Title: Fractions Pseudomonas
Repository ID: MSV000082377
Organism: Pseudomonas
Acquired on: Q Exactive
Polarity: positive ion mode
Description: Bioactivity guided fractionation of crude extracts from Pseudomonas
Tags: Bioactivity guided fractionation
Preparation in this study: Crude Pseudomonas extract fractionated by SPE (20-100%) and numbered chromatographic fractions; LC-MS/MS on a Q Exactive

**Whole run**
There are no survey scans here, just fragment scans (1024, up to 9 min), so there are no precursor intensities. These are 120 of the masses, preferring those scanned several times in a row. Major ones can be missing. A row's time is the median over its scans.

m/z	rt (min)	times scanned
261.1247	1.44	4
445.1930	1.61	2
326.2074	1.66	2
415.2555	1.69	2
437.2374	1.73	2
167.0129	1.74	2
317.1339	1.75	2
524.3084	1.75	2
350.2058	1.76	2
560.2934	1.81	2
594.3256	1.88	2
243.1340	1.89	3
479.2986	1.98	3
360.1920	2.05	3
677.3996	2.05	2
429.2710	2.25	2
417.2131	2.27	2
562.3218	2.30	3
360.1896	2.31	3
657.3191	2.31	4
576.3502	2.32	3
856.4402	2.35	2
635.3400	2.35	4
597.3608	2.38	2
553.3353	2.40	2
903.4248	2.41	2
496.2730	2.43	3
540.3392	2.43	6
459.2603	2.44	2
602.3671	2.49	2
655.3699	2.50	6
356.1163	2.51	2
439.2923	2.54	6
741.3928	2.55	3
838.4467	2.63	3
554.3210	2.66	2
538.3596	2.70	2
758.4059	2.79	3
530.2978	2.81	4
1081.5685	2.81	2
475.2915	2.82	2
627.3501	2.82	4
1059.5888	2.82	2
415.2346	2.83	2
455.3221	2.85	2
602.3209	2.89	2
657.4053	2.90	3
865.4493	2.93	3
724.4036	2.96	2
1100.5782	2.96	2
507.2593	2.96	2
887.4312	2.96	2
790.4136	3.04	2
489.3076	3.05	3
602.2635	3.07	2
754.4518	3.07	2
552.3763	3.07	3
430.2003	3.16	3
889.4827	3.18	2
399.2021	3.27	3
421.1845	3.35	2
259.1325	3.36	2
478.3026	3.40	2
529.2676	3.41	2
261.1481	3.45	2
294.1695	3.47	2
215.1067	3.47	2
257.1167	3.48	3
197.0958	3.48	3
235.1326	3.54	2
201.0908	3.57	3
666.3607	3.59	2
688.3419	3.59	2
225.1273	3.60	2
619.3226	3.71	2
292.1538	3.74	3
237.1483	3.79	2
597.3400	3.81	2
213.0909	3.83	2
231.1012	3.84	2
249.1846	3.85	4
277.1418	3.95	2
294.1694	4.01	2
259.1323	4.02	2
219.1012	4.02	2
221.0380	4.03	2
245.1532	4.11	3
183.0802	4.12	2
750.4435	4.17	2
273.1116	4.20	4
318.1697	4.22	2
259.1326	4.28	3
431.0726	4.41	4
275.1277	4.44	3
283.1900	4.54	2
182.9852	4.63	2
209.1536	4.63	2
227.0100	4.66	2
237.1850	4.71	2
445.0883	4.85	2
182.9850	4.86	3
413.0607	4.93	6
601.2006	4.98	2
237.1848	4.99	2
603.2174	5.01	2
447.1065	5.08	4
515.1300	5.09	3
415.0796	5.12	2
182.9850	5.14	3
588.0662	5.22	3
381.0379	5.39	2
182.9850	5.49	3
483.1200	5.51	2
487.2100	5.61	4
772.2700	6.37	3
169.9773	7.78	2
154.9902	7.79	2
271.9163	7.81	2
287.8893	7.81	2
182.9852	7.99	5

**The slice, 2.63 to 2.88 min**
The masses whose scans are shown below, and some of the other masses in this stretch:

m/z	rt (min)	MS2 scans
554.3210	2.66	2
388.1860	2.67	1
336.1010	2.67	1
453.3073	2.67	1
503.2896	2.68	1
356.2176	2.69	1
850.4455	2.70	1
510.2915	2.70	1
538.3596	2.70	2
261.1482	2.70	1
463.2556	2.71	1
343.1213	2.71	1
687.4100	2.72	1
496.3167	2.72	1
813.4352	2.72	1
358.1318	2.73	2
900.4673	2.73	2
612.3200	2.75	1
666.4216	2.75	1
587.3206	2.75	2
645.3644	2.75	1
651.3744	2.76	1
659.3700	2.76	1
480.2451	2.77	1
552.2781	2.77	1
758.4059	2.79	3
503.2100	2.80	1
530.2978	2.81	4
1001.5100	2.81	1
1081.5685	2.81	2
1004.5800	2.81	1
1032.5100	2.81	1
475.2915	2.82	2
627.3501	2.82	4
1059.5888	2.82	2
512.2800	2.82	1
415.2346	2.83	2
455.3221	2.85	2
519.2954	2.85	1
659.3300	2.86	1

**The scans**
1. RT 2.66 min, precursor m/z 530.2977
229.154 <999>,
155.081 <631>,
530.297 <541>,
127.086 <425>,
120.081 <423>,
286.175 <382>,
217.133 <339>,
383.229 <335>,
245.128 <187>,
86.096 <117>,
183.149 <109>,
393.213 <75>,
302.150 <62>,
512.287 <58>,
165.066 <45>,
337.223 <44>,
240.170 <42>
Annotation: Ion C27H40N5O6+, likely [M+H]+ of C27H39N5O6; structure open. (p = 0.98). Likely class: Polypeptides.
Peaks: m/z 86.096 C5H12N+; m/z 120.081 C8H10N+; m/z 127.086 C6H11N2O+; m/z 155.081 C7H11N2O2+; m/z 165.066 C8H9N2O2+; m/z 183.149 C10H19N2O+; m/z 217.133 C13H17N2O+; m/z 229.154 C11H21N2O3+; m/z 240.170 C12H22N3O2+; m/z 245.128 C14H17N2O2+; m/z 286.175 C13H24N3O4+; m/z 302.150 C16H20N3O3+; m/z 337.223 C17H29N4O3+; m/z 383.229 C18H31N4O5+; m/z 393.213 C19H29N4O5+; m/z 512.287 C27H38N5O5+ loss of H2O; m/z 530.297 precursor

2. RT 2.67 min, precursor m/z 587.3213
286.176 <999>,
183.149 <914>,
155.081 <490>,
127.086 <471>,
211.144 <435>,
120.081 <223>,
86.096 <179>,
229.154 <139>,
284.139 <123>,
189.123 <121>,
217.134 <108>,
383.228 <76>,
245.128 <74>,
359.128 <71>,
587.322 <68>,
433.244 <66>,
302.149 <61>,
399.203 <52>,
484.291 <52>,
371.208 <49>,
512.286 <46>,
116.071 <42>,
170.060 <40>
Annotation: Ion C29H43N6O7+, likely [M+H]+ of C29H42N6O7; structure open. (p = 0.99). Likely class: Polypeptides.
Peaks: m/z 86.096 C5H12N+; m/z 116.071 C5H10NO2+; m/z 120.081 C8H10N+; m/z 127.086 C6H11N2O+; m/z 155.081 C7H11N2O2+; m/z 170.060 C11H8NO+; m/z 183.149 C10H19N2O+; m/z 189.123 C8H17N2O3+; m/z 211.144 C11H19N2O2+; m/z 217.134 C13H17N2O+; m/z 229.154 C11H21N2O3+; m/z 245.128 C14H17N2O2+; m/z 284.139 C16H18N3O2+; m/z 286.176 C13H24N3O4+; m/z 302.149 C16H20N3O3+; m/z 371.208 C20H27N4O3+; m/z 383.228 C18H31N4O5+; m/z 399.203 C21H27N4O4+; m/z 433.244 C22H33N4O5+; m/z 484.291 C26H38N5O4+; m/z 512.286 C27H38N5O5+ loss of C2H5NO2; m/z 587.322 precursor
Possible structures for C29H42N6O7 [M+H]+ (probability): CC(C)CC(NC(=O)C1CCCN1C(=O)C(Cc1ccccc1)NC(=O)C1CCCN1C(=O)CN)C(=O)NCC(=O)O (in silico): 13%; CCC(C)C(NC(=O)C1CCCN1C(=O)C(Cc1ccccc1)NC(=O)C1CCCN1C(=O)CN)C(=O)NCC(=O)O (in silico): 6%; other: 81%

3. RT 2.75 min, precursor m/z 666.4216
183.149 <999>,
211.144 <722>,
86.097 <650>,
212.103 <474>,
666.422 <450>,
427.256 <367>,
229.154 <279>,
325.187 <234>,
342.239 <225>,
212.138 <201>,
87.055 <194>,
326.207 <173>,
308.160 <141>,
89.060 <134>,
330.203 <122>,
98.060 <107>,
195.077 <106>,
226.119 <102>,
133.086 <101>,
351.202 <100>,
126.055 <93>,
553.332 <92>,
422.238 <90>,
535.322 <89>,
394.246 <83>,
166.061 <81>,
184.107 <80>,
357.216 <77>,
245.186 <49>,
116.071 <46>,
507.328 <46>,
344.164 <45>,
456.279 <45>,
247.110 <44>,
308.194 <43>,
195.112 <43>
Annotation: Ion C32H56N7O8+, likely [M+H]+ of C32H55N7O8; structure open. (p = 0.79).
Peaks: m/z 86.097 C5H12N+; m/z 87.055 C3H7N2O+; m/z 98.060 C5H8NO+; m/z 116.071 C5H10NO2+; m/z 126.055 C6H8NO2+; m/z 166.061 C7H8N3O2+; m/z 183.149 C10H19N2O+; m/z 184.107 C8H14N3O2+; m/z 195.077 C9H11N2O3+; m/z 195.112 C10H15N2O2+; m/z 211.144 C11H19N2O2+; m/z 212.103 C9H14N3O3+; m/z 212.138 C10H18N3O2+; m/z 226.119 C10H16N3O3+; m/z 229.154 C11H21N2O3+; m/z 245.186 C12H25N2O3+; m/z 326.207 C16H28N3O4+; m/z 344.164 C23H22NO2+; m/z 394.246 C19H32N5O4+; m/z 427.256 C20H35N4O6+; m/z 507.328 C25H43N6O5+; m/z 535.322 C26H43N6O6+; m/z 553.332 C26H45N6O7+; m/z 666.422 precursor

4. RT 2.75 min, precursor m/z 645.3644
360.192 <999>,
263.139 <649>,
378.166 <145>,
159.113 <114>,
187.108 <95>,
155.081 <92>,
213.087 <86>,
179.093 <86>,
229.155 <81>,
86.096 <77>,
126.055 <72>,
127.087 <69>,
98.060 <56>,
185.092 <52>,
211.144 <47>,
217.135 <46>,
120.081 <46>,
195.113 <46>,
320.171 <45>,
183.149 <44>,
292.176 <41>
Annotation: Best ion formula, uncertain: C32H49N6O8+. This ion alone may not settle the call. (p = 0.69).
Peaks: m/z 86.096 C5H12N+; m/z 98.060 C5H8NO+; m/z 120.081 C8H10N+; m/z 126.055 C6H8NO2+; m/z 127.087 C6H11N2O+; m/z 155.081 C7H11N2O2+; m/z 159.113 C7H15N2O2+; m/z 179.093 C8H11N4O+; m/z 183.149 C10H19N2O+; m/z 185.092 C8H13N2O3+; m/z 187.108 C8H15N2O3+; m/z 195.113 C10H15N2O2+; m/z 211.144 C11H19N2O2+; m/z 229.155 C11H21N2O3+; m/z 263.139 C14H19N2O3+; m/z 360.192 C19H26N3O4+; m/z 378.166 C18H24N3O6+

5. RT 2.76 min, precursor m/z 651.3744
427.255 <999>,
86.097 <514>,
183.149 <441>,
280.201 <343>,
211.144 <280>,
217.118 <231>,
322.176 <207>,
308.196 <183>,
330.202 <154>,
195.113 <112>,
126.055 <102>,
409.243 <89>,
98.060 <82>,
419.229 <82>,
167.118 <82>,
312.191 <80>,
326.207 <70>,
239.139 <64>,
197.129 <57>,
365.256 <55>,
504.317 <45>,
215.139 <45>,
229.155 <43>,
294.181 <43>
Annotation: By mass alone: 167.118 C9H15N2O+, 98.060 C5H8NO+, 86.097 C5H12N+. Possible markers: 86.097 (leucine or isoleucine immonium).

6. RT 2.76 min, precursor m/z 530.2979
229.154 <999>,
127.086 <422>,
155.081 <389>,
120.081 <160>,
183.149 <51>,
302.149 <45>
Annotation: Ion C27H40N5O6+, likely [M+H]+ of C27H39N5O6; structure open. (p = 0.98). Likely class: Polypeptides.
Peaks: m/z 120.081 C8H10N+; m/z 127.086 C6H11N2O+; m/z 155.081 C7H11N2O2+; m/z 183.149 C10H19N2O+; m/z 229.154 C11H21N2O3+; m/z 302.149 C16H20N3O3+
Possible structures for C27H39N5O6 [M+H]+ (probability): CCC(C)C(NC(=O)C1CCCN1C(=O)C(Cc1ccccc1)NC(=O)C1CCCN1C(=O)CN)C(=O)O: 49%; CC(C)CC(NC(=O)C1CCCN1C(=O)C(Cc1ccccc1)NC(=O)C1CCCN1C(=O)CN)C(=O)O: 21%; other: 30%

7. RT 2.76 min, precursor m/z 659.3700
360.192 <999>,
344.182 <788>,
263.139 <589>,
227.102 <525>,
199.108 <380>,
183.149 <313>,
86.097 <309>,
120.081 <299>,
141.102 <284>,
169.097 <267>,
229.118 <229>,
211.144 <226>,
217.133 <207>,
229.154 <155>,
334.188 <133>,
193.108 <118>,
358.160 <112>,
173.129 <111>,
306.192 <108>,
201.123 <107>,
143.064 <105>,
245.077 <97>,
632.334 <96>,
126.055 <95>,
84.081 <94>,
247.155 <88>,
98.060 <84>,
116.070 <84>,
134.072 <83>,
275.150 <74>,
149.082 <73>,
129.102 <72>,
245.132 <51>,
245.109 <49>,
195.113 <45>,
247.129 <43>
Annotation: By mass alone: 173.129 C8H17N2O2+, 169.097 C8H13N2O2+, 141.102 C7H13N2O+, 129.102 C6H13N2O+, 126.055 C6H8NO2+, 120.081 C8H10N+, 116.070 C5H10NO2+, 86.097 C5H12N+, 84.081 C5H10N+. Possible markers: 120.081 (phenylalanine immonium), 86.097 (leucine or isoleucine immonium).

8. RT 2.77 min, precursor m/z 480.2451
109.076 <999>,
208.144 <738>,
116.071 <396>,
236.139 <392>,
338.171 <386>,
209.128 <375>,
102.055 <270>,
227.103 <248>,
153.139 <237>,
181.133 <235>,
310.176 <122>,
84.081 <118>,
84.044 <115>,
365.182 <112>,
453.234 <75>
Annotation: Best ion formula, uncertain: C25H35N3NaO5+. This ion alone may not settle the call. (p = 0.90).
Peaks: m/z 84.044 C4H6NO+; m/z 84.081 C5H10N+; m/z 102.055 C4H8NO2+; m/z 109.076 C6H9N2+; m/z 116.071 C5H10NO2+; m/z 153.139 C9H17N2+; m/z 181.133 C10H17N2O+; m/z 208.144 C11H18N3O+; m/z 209.128 C11H17N2O2+; m/z 227.103 C10H15N2O4+; m/z 236.139 C12H18N3O2+; m/z 310.176 C15H24N3O4+; m/z 338.171 C16H24N3O5+; m/z 365.182 C20H26N2NaO3+; m/z 453.234 C24H34N2NaO5+ loss of HCN

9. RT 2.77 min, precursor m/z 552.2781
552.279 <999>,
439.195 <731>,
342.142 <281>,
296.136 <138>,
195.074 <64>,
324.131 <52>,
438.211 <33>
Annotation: Comes out with scan 1, and together they fit one molecule, C27H39N5O6, as [M+H]+ there and [M+Na]+ here. [M+Na]+ of C27H39N5O6; a weak lead is CC(C)CC(NC(=O)C1CCCN1C(=O)C(Cc1ccccc1)NC(=O)C1CCCN1C(=O)CN)C(=O)O or something close to it. (p = 0.52). Likely class: Polypeptides.
Peaks: m/z 195.074 C7H12N2NaO3+; m/z 438.211 C21H29N5NaO4+; m/z 552.279 precursor

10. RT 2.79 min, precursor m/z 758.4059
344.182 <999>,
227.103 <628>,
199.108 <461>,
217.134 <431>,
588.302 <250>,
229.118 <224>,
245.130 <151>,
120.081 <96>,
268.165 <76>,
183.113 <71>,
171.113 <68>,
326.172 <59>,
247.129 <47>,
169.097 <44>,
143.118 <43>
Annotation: Ion C37H56N7O10+, likely [M+H]+ of C37H55N7O10; structure open. (p = 0.82).
Peaks: m/z 120.081 C8H10N+; m/z 143.118 C7H15N2O+; m/z 169.097 C8H13N2O2+; m/z 171.113 C8H15N2O2+; m/z 183.113 C9H15N2O2+; m/z 199.108 C9H15N2O3+; m/z 217.134 C13H17N2O+; m/z 229.118 C10H17N2O4+; m/z 268.165 C13H22N3O3+; m/z 588.302 C29H42N5O8+
Possible structures for C37H55N7O10 [M+H]+ (probability): CC(NC(=O)C(N)C(C)C)C(=O)N1CCCC1C(=O)NC(Cc1ccccc1)C(=O)N1CCCC1C(=O)NC(CCC(=O)O)C(=O)NC(C(=O)O)C(C)C (in silico): 15%; other: 85%

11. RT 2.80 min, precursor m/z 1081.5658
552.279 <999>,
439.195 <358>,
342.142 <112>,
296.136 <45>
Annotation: Appears at about the same time as scan 9, and together they fit one molecule, C27H39N5O6, as [M+Na]+ there and [2M+Na]+ here. That would make the ion C54H78N10NaO12+.

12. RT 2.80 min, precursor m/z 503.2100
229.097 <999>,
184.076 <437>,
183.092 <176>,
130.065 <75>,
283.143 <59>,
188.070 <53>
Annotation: By mass alone: 130.065 C9H8N+.

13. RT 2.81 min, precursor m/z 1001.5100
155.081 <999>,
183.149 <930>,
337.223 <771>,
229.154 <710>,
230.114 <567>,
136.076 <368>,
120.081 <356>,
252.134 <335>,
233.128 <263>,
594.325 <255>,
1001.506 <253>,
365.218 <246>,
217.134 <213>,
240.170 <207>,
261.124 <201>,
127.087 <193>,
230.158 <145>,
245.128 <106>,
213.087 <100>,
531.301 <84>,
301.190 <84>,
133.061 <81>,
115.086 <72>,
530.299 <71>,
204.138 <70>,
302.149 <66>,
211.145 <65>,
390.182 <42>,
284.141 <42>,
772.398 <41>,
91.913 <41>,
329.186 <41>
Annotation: [M+H]+ of C50H68N10O12; a weak lead is CCC(C)C(NC(=O)C1CCCN1C(=O)CNC(=O)C1CCCN1C(=O)C(Cc1ccccc1)NC(=O)C1CCCN1C(=O)C(N)Cc1ccc(O)cc1)C(=O)N1CCCC1C(=O)NC(CC(N)=O)C(=O)O or something close to it. (p = 0.52).
Peaks: m/z 115.086 C5H11N2O+; m/z 120.081 C8H10N+; m/z 127.087 C6H11N2O+; m/z 133.061 C4H9N2O3+; m/z 136.076 C8H10NO+; m/z 155.081 C7H11N2O2+; m/z 183.149 C10H19N2O+; m/z 204.138 C13H18NO+; m/z 213.087 C9H13N2O4+; m/z 217.134 C13H17N2O+; m/z 229.154 C11H21N2O3+; m/z 233.128 C13H17N2O2+; m/z 240.170 C12H22N3O2+; m/z 245.128 C14H17N2O2+; m/z 252.134 C12H18N3O3+; m/z 261.124 C14H17N2O3+; m/z 301.190 C18H25N2O2+; m/z 302.149 C16H20N3O3+; m/z 329.186 C19H25N2O3+; m/z 1001.506 precursor
Possible structures for C50H68N10O12 [M+H]+ (probability): CCC(C)C(NC(=O)C1CCCN1C(=O)CNC(=O)C1CCCN1C(=O)C(Cc1ccccc1)NC(=O)C1CCCN1C(=O)C(N)Cc1ccc(O)cc1)C(=O)N1CCCC1C(=O)NC(CC(N)=O)C(=O)O: 39%; other: 61%

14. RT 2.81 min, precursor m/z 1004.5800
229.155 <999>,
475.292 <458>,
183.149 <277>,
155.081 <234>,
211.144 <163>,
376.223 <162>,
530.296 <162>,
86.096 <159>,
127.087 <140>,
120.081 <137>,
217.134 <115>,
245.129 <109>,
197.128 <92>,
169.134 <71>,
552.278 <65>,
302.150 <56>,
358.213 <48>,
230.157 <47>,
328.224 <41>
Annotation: By mass alone: 169.134 C9H17N2O+, 155.081 C7H11N2O2+, 127.087 C6H11N2O+, 120.081 C8H10N+, 86.096 C5H12N+. Possible markers: 86.096 (leucine or isoleucine immonium).

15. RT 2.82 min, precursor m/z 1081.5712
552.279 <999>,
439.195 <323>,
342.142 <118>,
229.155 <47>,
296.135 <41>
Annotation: Comes out with scan 9, and the two masses fit one molecule, C27H39N5O6, as [M+Na]+ there and [2M+Na]+ here. That would make the ion C54H78N10NaO12+.

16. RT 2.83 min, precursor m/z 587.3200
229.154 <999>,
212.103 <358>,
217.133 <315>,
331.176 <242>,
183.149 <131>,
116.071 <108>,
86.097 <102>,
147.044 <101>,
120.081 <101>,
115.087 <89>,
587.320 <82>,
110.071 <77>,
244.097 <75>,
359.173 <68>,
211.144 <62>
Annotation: Best ion formula, uncertain: C29H43N6O7+. This ion alone may not settle the call. (p = 0.85).
Peaks: m/z 86.097 C5H12N+; m/z 110.071 C5H8N3+; m/z 115.087 C5H11N2O+; m/z 116.071 C5H10NO2+; m/z 120.081 C8H10N+; m/z 147.044 C9H7O2+; m/z 183.149 C10H19N2O+; m/z 211.144 C11H19N2O2+; m/z 212.103 C9H14N3O3+; m/z 217.133 C13H17N2O+; m/z 229.154 C11H21N2O3+; m/z 244.097 C14H14NO3+; m/z 587.320 precursor

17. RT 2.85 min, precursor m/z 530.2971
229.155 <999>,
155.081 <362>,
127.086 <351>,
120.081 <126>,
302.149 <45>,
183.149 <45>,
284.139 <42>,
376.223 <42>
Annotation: Appears at about the same time as scan 9, and together they fit one molecule, C27H39N5O6, as [M+Na]+ there and [M+H]+ here. That would make the ion C27H40N5O6+.
Peaks: m/z 120.081 C8H10N+; m/z 127.086 C6H11N2O+; m/z 155.081 C7H11N2O2+; m/z 183.149 C10H19N2O+; m/z 229.155 C11H21N2O3+; m/z 284.139 C16H18N3O2+; m/z 302.149 C16H20N3O3+; m/z 376.223 C20H30N3O4+
Possible structures for C27H39N5O6 [M+H]+ (probability): CCC(C)C(NC(=O)C1CCCN1C(=O)C(Cc1ccccc1)NC(=O)C1CCCN1C(=O)CN)C(=O)O: 49%; CC(C)CC(NC(=O)C1CCCN1C(=O)C(Cc1ccccc1)NC(=O)C1CCCN1C(=O)CN)C(=O)O: 21%; other: 30%

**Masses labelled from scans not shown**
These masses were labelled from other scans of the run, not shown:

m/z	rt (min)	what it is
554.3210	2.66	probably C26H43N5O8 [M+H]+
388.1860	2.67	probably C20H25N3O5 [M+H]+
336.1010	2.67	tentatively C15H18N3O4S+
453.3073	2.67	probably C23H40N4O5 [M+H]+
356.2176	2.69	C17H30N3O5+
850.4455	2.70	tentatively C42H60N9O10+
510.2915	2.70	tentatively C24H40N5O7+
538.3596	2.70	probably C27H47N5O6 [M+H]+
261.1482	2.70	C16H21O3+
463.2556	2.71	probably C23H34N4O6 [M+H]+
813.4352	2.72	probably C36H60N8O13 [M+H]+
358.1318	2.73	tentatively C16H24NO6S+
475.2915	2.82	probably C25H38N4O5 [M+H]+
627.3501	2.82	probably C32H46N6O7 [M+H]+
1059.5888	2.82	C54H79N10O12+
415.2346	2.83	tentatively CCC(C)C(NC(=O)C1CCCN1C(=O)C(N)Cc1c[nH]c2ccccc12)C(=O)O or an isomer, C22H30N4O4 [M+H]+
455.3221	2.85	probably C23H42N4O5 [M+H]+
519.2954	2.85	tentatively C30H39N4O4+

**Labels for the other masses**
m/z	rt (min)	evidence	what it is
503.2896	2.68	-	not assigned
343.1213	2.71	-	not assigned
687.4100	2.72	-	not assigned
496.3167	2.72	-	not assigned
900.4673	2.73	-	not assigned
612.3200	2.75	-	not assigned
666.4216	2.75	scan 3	probably C32H55N7O8 [M+H]+
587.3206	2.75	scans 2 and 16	probably C29H42N6O7 [M+H]+
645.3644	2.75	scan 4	tentatively C32H49N6O8+
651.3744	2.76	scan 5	not assigned
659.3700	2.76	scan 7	not assigned
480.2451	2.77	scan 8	tentatively C25H35N3NaO5+
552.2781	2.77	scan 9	tentatively CC(C)CC(NC(=O)C1CCCN1C(=O)C(Cc1ccccc1)NC(=O)C1CCCN1C(=O)CN)C(=O)O or an isomer, C27H39N5O6 [M+Na]+
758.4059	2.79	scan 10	probably C37H55N7O10 [M+H]+
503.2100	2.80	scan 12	not assigned
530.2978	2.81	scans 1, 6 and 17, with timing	probably [M+H]+ of the molecule that gives 552.2781 (C27H39N5O6)
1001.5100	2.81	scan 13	tentatively CCC(C)C(NC(=O)C1CCCN1C(=O)CNC(=O)C1CCCN1C(=O)C(Cc1ccccc1)NC(=O)C1CCCN1C(=O)C(N)Cc1ccc(O)cc1)C(=O)N1CCCC1C(=O)NC(CC(N)=O)C(=O)O or an isomer, C50H68N10O12 [M+H]+
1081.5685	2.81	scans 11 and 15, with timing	probably [2M+Na]+ of the molecule that gives 552.2781 (C27H39N5O6)
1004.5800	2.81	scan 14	not assigned
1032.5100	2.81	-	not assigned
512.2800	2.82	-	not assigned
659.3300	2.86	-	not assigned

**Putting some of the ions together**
- At 2.77 min, 3 masses probably come from one molecule, tentatively CC(C)CC(NC(=O)C1CCCN1C(=O)C(Cc1ccccc1)NC(=O)C1CCCN1C(=O)CN)C(=O)O or an isomer (C27H39N5O6): 552.2781 [M+Na]+, 530.2978 [M+H]+ and 1081.5685 [2M+Na]+.